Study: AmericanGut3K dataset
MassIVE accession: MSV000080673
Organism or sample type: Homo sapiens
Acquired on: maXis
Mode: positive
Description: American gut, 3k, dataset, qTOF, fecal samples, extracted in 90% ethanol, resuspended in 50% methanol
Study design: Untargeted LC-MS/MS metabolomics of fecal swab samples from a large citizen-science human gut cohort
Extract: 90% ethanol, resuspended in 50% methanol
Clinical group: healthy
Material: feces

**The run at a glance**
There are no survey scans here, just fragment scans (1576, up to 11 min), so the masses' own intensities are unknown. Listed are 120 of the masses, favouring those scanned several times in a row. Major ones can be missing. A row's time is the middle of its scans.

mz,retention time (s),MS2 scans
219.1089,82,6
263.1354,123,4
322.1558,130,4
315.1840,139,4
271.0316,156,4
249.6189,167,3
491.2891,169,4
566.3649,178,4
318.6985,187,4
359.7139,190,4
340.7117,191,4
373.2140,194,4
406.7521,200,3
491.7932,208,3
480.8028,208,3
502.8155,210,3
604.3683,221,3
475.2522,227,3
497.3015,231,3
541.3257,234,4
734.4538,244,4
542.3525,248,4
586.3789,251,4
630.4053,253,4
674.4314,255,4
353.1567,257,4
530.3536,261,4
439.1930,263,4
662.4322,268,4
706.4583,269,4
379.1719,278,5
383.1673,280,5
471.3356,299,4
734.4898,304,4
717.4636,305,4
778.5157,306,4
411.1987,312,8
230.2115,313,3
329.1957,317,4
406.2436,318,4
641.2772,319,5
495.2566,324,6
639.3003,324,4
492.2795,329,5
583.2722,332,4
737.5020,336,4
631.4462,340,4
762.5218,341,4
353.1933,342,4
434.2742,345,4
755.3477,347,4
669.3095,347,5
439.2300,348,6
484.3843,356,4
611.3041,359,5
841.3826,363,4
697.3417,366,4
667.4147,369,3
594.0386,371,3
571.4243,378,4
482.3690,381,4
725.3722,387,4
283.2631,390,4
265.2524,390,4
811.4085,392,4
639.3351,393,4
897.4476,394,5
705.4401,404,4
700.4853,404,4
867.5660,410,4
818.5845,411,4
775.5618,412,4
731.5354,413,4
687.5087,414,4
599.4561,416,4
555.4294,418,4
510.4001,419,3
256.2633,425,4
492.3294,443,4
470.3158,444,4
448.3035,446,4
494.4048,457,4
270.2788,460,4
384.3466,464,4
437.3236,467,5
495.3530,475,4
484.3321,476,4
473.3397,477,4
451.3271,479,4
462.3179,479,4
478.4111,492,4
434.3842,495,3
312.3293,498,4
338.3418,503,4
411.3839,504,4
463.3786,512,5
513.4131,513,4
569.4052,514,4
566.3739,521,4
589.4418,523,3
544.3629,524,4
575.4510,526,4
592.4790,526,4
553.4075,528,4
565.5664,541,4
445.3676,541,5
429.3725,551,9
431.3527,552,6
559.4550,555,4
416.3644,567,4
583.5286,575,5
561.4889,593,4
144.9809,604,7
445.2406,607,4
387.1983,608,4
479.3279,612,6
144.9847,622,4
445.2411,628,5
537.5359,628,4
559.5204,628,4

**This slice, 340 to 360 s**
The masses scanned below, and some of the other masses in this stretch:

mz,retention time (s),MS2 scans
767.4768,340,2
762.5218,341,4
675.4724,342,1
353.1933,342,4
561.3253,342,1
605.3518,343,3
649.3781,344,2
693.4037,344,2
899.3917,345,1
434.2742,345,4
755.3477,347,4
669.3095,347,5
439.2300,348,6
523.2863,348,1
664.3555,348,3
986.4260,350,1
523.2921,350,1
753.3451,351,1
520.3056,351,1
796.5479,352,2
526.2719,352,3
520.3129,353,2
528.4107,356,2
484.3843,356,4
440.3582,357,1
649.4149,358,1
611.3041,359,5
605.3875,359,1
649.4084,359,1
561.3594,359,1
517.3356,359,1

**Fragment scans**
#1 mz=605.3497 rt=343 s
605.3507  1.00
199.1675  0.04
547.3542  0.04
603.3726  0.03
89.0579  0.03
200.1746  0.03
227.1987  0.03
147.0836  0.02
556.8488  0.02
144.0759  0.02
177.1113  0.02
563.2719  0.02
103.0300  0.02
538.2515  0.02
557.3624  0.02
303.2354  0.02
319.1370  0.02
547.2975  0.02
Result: Composition C28H54NaO12+; not identified further. This scan alone may not settle the call.

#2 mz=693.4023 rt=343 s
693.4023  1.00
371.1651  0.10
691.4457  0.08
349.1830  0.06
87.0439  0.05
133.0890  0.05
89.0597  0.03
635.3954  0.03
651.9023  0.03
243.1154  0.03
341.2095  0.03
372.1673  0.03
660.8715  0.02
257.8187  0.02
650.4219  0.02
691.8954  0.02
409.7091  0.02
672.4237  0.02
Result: Tentative composition C32H62NaO14+. This ion alone may not settle the call.

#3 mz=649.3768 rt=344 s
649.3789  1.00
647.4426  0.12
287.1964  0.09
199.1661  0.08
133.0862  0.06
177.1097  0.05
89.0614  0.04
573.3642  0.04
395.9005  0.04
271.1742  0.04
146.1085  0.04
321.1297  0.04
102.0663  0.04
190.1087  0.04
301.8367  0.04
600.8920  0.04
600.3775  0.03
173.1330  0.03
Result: Tentative composition C32H57O13+. This scan alone may not settle the call.

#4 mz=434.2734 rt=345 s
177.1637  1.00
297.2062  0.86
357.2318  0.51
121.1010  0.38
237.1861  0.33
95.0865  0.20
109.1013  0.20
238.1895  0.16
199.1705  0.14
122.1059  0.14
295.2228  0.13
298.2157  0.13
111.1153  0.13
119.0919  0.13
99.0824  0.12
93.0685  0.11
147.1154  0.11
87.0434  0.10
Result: C21H40NO8+; most likely C21H36O8 as [M+NH4]+. No structure assigned. This scan alone may not settle the call. Estimated probability 0.92.
Possible structures for C21H36O8 [M+NH4]+ (probability):
[7-acetyloxy-4,4-bis(3-acetyloxypropyl)heptyl] acetate, CC(=O)OCCCC(CCCOC(C)=O)(CCCOC(C)=O)CCCOC(C)=O 0.18
[(2S,3S,4R)-2,3,4-triacetyloxytridecyl] acetate, CCCCCCCCCC(OC(C)=O)C(OC(C)=O)C(COC(C)=O)OC(C)=O 0.03
something else 0.79
Annotated peaks:
m/z 298.2157 C20H28NO+
m/z 297.2062 C17H29O4+
m/z 177.1637 C13H21+
m/z 121.1010 C9H13+
m/z 109.1013 C8H13+
m/z 87.0434 C4H7O2+

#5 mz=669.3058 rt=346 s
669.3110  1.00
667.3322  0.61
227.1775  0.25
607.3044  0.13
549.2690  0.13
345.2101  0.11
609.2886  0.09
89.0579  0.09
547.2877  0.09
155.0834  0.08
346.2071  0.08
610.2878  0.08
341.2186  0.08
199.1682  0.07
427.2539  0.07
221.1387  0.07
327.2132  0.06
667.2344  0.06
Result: Tentative composition C31H50NaO14+. This scan alone may not settle the call.

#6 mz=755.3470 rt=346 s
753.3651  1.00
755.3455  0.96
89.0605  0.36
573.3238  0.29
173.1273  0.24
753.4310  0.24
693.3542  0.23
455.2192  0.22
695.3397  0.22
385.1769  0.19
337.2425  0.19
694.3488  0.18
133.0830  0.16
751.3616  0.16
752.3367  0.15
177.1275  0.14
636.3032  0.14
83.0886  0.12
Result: Tentative composition C35H56NaO16+. This ion alone may not settle the call. Some main peaks are unassigned, so the spectrum may be mixed.

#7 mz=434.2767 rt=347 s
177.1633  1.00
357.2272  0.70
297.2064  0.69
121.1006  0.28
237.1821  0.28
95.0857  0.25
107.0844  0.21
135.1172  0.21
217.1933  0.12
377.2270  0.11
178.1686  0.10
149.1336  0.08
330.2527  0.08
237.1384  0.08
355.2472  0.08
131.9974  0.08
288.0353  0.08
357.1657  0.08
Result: C21H40NO8+; most likely C21H36O8 as [M+NH4]+. No structure assigned. Estimated probability 0.95. Class: Carboxylic acids and derivatives.
Possible structures for C21H36O8 [M+NH4]+ (probability):
[7-acetyloxy-4,4-bis(3-acetyloxypropyl)heptyl] acetate, CC(=O)OCCCC(CCCOC(C)=O)(CCCOC(C)=O)CCCOC(C)=O 0.07
[(2S,3S,4R)-2,3,4-triacetyloxytridecyl] acetate, CCCCCCCCCC(OC(C)=O)C(OC(C)=O)C(COC(C)=O)OC(C)=O 0.05
something else 0.88
Annotated peaks:
m/z 357.2272 C19H33O6+ loss of C2H7NO2
m/z 355.2472 C20H35O5+ loss of CH5NO3
m/z 297.2064 C17H29O4+
m/z 217.1933 C16H25+
m/z 177.1633 C13H21+
m/z 135.1172 C10H15+
m/z 121.1006 C9H13+
m/z 107.0844 C8H11+
m/z 95.0857 C7H11+

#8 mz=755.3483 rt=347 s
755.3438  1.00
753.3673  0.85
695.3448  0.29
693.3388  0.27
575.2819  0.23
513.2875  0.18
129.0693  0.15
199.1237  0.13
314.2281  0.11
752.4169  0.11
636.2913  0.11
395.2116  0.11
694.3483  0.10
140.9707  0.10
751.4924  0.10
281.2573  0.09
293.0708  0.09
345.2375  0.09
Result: Tentative composition C35H56NaO16+. This ion alone may not settle the call.

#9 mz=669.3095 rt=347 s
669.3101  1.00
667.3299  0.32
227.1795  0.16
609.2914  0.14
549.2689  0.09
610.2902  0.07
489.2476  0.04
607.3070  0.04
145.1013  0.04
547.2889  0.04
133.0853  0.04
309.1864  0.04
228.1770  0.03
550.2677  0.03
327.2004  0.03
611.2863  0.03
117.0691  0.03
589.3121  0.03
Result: Tentative composition C31H50NaO14+. Estimated probability 0.71.
Annotated peaks:
m/z 669.3101 C31H50NaO14+ (precursor)
m/z 609.2914 C31H45O12+
m/z 607.3070 C30H48NaO11+ loss of CH2O3
m/z 489.2476 C25H38NaO8+
m/z 327.2004 C14H31O8+
m/z 227.1795 C17H23+
m/z 145.1013 C11H13+
m/z 117.0691 C9H9+

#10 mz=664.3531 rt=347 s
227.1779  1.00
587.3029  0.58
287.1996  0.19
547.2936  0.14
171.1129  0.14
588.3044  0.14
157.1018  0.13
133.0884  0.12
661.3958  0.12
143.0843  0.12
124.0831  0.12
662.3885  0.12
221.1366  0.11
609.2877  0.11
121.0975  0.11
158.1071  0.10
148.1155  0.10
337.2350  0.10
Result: Tentative composition C39H46N5O5+. This scan alone may not settle the call. Estimated probability 0.68.
Annotated peaks:
m/z 587.3029 C37H39N4O3+ loss of C2H7NO2
m/z 287.1996 C19H27O2+
m/z 227.1779 C17H23+
m/z 171.1129 C8H15N2O2+
m/z 157.1018 C12H13+
m/z 143.0843 C11H11+
m/z 121.0975 C4H13N2O2+

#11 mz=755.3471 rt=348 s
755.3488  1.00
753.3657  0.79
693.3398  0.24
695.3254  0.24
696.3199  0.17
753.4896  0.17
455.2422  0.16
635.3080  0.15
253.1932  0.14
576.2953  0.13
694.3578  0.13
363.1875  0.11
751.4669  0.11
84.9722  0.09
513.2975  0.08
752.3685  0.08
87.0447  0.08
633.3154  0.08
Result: Tentative composition C35H56NaO16+. This ion alone may not settle the call.

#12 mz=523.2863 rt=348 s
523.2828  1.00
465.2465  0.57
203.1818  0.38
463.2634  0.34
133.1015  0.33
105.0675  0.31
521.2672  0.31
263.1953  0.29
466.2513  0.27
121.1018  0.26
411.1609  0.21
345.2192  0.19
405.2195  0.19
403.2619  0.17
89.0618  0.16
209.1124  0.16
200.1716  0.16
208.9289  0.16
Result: Composition C26H44NaO9+; not identified further. This scan alone may not settle the call.

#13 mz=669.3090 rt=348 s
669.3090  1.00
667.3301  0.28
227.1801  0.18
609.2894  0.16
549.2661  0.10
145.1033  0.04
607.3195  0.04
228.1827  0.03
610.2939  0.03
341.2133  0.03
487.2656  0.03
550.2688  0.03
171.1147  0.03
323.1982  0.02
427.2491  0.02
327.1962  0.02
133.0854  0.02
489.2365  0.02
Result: Tentative composition C31H50NaO14+.

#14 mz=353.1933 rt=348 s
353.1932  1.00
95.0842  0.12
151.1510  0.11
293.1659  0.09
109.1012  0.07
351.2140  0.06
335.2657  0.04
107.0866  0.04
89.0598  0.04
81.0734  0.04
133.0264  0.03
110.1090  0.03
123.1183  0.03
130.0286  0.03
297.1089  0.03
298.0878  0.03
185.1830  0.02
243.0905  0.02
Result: Tentative composition C17H30NaO6+. This scan alone may not settle the call.

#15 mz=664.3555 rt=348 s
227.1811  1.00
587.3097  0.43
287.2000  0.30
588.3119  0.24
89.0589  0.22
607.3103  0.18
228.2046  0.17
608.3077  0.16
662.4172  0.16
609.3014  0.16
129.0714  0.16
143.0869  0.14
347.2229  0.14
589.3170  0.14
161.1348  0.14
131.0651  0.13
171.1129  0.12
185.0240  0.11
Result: Tentative composition C31H54NO14+. This ion alone may not settle the call.

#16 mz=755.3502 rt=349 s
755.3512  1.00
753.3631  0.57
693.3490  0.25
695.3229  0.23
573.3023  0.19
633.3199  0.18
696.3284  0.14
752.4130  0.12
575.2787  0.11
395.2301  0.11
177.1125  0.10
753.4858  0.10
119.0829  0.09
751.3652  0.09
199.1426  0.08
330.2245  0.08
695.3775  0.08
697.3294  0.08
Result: Not annotated.

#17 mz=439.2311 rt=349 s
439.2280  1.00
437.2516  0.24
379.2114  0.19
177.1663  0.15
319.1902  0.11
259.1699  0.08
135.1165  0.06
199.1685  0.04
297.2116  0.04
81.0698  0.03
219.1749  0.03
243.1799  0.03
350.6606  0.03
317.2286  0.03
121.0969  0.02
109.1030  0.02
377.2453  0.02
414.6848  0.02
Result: Elutes with scan 4, and the two masses fit one molecule, C21H36O8, as [M+NH4]+ there and [M+Na]+ here. The ion is then C21H36NaO8+.

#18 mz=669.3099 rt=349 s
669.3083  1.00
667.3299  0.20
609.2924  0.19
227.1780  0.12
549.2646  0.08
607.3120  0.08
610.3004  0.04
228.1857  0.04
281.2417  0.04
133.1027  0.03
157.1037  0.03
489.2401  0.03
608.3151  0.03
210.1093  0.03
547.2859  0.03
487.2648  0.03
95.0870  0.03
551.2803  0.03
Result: Tentative composition C31H50NaO14+. Estimated probability 0.71.
Annotated peaks:
m/z 669.3083 C31H50NaO14+ (precursor)
m/z 610.3004 C31H46O12+•
m/z 609.2924 C31H45O12+
m/z 549.2646 C27H42NaO10+
m/z 227.1780 C17H23+

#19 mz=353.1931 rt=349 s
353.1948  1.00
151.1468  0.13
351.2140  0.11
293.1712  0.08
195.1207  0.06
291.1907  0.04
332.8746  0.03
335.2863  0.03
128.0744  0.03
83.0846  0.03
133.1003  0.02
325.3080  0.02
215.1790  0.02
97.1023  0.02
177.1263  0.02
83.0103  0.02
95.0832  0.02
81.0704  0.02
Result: Tentative composition C17H30NaO6+.

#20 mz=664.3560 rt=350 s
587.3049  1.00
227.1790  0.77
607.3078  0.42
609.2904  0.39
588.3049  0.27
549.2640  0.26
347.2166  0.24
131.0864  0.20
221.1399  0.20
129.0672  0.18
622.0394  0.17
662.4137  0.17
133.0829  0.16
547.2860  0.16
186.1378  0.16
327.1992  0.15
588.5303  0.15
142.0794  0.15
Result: Tentative composition C31H54NO14+. This ion alone may not settle the call.

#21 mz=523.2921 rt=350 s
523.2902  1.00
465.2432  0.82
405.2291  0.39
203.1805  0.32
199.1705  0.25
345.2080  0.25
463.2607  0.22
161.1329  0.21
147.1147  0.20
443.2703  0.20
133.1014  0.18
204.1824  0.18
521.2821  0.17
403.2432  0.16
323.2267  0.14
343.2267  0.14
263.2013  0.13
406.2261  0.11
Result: Tentative composition C28H43O9+. This scan alone may not settle the call.

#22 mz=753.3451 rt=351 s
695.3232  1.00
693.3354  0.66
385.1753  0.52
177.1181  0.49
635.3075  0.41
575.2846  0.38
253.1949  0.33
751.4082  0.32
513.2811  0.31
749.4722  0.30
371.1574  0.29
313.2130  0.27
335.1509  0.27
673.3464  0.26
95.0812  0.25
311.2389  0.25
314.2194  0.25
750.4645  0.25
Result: Unassigned.

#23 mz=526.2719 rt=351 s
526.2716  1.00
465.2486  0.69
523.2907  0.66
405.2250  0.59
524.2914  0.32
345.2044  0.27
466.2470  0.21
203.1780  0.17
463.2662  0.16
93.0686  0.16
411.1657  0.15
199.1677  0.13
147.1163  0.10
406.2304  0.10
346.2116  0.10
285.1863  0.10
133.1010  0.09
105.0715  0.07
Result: Small ions: 147.1163 C11H15+.

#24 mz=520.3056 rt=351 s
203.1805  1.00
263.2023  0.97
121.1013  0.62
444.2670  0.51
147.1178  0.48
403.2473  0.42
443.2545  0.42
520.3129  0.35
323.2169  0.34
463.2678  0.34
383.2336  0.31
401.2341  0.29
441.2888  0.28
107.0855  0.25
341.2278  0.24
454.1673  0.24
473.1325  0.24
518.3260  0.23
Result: Small ions: 121.1013 C9H13+, 107.0855 C8H11+.

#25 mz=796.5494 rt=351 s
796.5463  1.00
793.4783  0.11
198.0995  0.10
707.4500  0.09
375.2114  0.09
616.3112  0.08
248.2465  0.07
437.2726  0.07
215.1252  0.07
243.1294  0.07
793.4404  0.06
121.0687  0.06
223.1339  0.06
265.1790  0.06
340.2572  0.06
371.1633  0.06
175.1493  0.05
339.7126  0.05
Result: Tentative composition C42H80NNaO9P+. This ion alone may not settle the call.

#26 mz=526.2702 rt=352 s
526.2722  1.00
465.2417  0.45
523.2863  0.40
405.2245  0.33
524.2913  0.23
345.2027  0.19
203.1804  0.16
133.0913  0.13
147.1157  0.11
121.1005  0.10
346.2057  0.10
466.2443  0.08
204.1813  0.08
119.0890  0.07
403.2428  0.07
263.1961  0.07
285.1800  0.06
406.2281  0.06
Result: Losses from the precursor: C6H12O6 to 346.2057. Small ions: 147.1157 C11H15+, 121.1005 C9H13+.

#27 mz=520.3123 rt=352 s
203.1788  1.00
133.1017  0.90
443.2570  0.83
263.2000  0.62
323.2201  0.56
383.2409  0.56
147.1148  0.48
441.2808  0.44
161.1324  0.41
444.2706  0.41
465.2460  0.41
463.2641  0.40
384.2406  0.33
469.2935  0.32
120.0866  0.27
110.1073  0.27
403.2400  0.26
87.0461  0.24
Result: Tentative composition C25H46NO10+.

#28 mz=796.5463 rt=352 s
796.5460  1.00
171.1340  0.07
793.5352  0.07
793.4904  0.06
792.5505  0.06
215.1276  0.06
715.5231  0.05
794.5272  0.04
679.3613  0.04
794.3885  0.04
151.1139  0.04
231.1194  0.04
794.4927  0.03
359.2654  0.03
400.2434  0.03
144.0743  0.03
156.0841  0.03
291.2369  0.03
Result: Tentative composition C42H80NNaO9P+. This ion alone may not settle the call.

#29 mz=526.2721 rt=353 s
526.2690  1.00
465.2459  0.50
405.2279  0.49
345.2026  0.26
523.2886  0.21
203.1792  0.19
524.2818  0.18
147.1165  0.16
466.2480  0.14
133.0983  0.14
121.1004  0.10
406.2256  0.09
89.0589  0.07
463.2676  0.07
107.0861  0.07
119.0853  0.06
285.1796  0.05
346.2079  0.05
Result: Small ions: 147.1165 C11H15+, 121.1004 C9H13+, 119.0853 C9H11+, 107.0861 C8H11+, 89.0589 C4H9O2+.

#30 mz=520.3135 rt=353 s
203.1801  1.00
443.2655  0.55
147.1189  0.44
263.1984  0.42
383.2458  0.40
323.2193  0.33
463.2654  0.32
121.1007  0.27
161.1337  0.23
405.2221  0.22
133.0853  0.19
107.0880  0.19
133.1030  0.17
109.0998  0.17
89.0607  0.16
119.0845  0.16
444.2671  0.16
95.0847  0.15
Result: Tentative composition C25H46NO10+. This scan alone may not settle the call. Estimated probability 0.80.
Annotated peaks:
m/z 443.2655 C23H39O8+ loss of C2H7NO2
m/z 383.2458 C24H33NO3+•
m/z 323.2193 C19H31O4+
m/z 263.1984 C17H27O2+
m/z 203.1801 C15H23+
m/z 121.1007 C9H13+
m/z 119.0845 C9H11+
m/z 95.0847 C7H11+

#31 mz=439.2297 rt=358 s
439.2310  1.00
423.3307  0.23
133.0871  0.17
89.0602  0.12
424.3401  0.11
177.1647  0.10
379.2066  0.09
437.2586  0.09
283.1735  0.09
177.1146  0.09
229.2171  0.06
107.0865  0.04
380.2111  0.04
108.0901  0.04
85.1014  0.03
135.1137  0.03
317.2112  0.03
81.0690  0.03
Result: This mass peaks at the same time as that of scan 4, and the two masses fit one molecule, C21H36O8, as [M+NH4]+ there and [M+Na]+ here. So this ion is probably C21H36NaO8+.

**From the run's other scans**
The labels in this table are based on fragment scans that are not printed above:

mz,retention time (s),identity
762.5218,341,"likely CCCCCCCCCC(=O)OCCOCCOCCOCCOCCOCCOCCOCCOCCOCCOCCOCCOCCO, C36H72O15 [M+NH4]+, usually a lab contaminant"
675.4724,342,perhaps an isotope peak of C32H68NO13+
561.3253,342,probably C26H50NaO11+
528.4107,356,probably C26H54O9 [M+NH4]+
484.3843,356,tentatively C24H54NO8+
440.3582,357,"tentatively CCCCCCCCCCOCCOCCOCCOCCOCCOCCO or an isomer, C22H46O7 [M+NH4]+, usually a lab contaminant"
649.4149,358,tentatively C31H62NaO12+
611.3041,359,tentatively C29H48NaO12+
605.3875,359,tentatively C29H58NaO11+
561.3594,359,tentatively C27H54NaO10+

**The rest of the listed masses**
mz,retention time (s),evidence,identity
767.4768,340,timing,"probably [M+Na]+ of the molecule that gives 762.5218 (C36H72O15), usually a lab contaminant"
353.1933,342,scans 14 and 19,tentatively C17H30NaO6+
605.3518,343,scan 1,probably C28H54NaO12+
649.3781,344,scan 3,tentatively C32H57O13+
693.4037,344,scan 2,tentatively C32H62NaO14+
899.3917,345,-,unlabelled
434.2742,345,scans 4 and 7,probably C21H36O8 [M+NH4]+
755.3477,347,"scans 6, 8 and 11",tentatively C35H56NaO16+ (the spectrum may be mixed)
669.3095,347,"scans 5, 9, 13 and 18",tentatively C31H50NaO14+
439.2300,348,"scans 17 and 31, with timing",probably [M+Na]+ of the molecule that gives 434.2742 (C21H36O8)
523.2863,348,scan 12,probably C26H44NaO9+
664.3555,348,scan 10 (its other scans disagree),tentatively C39H46N5O5+
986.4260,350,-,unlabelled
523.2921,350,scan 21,tentatively C28H43O9+
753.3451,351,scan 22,unlabelled
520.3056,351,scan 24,unlabelled
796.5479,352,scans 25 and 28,tentatively C42H80NNaO9P+
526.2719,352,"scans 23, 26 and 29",unlabelled
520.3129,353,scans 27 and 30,tentatively C25H46NO10+
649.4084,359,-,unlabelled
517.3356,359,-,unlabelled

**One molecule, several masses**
- At 341 s, 2 masses probably come from one molecule, likely CCCCCCCCCC(=O)OCCOCCOCCOCCOCCOCCOCCOCCOCCOCCOCCOCCOCCO (C36H72O15), usually a lab contaminant: 762.5218 [M+NH4]+ and 767.4768 [M+Na]+.
- At 345 s, 2 masses probably come from one molecule, C21H36O8: 434.2742 [M+NH4]+ and 439.2300 [M+Na]+.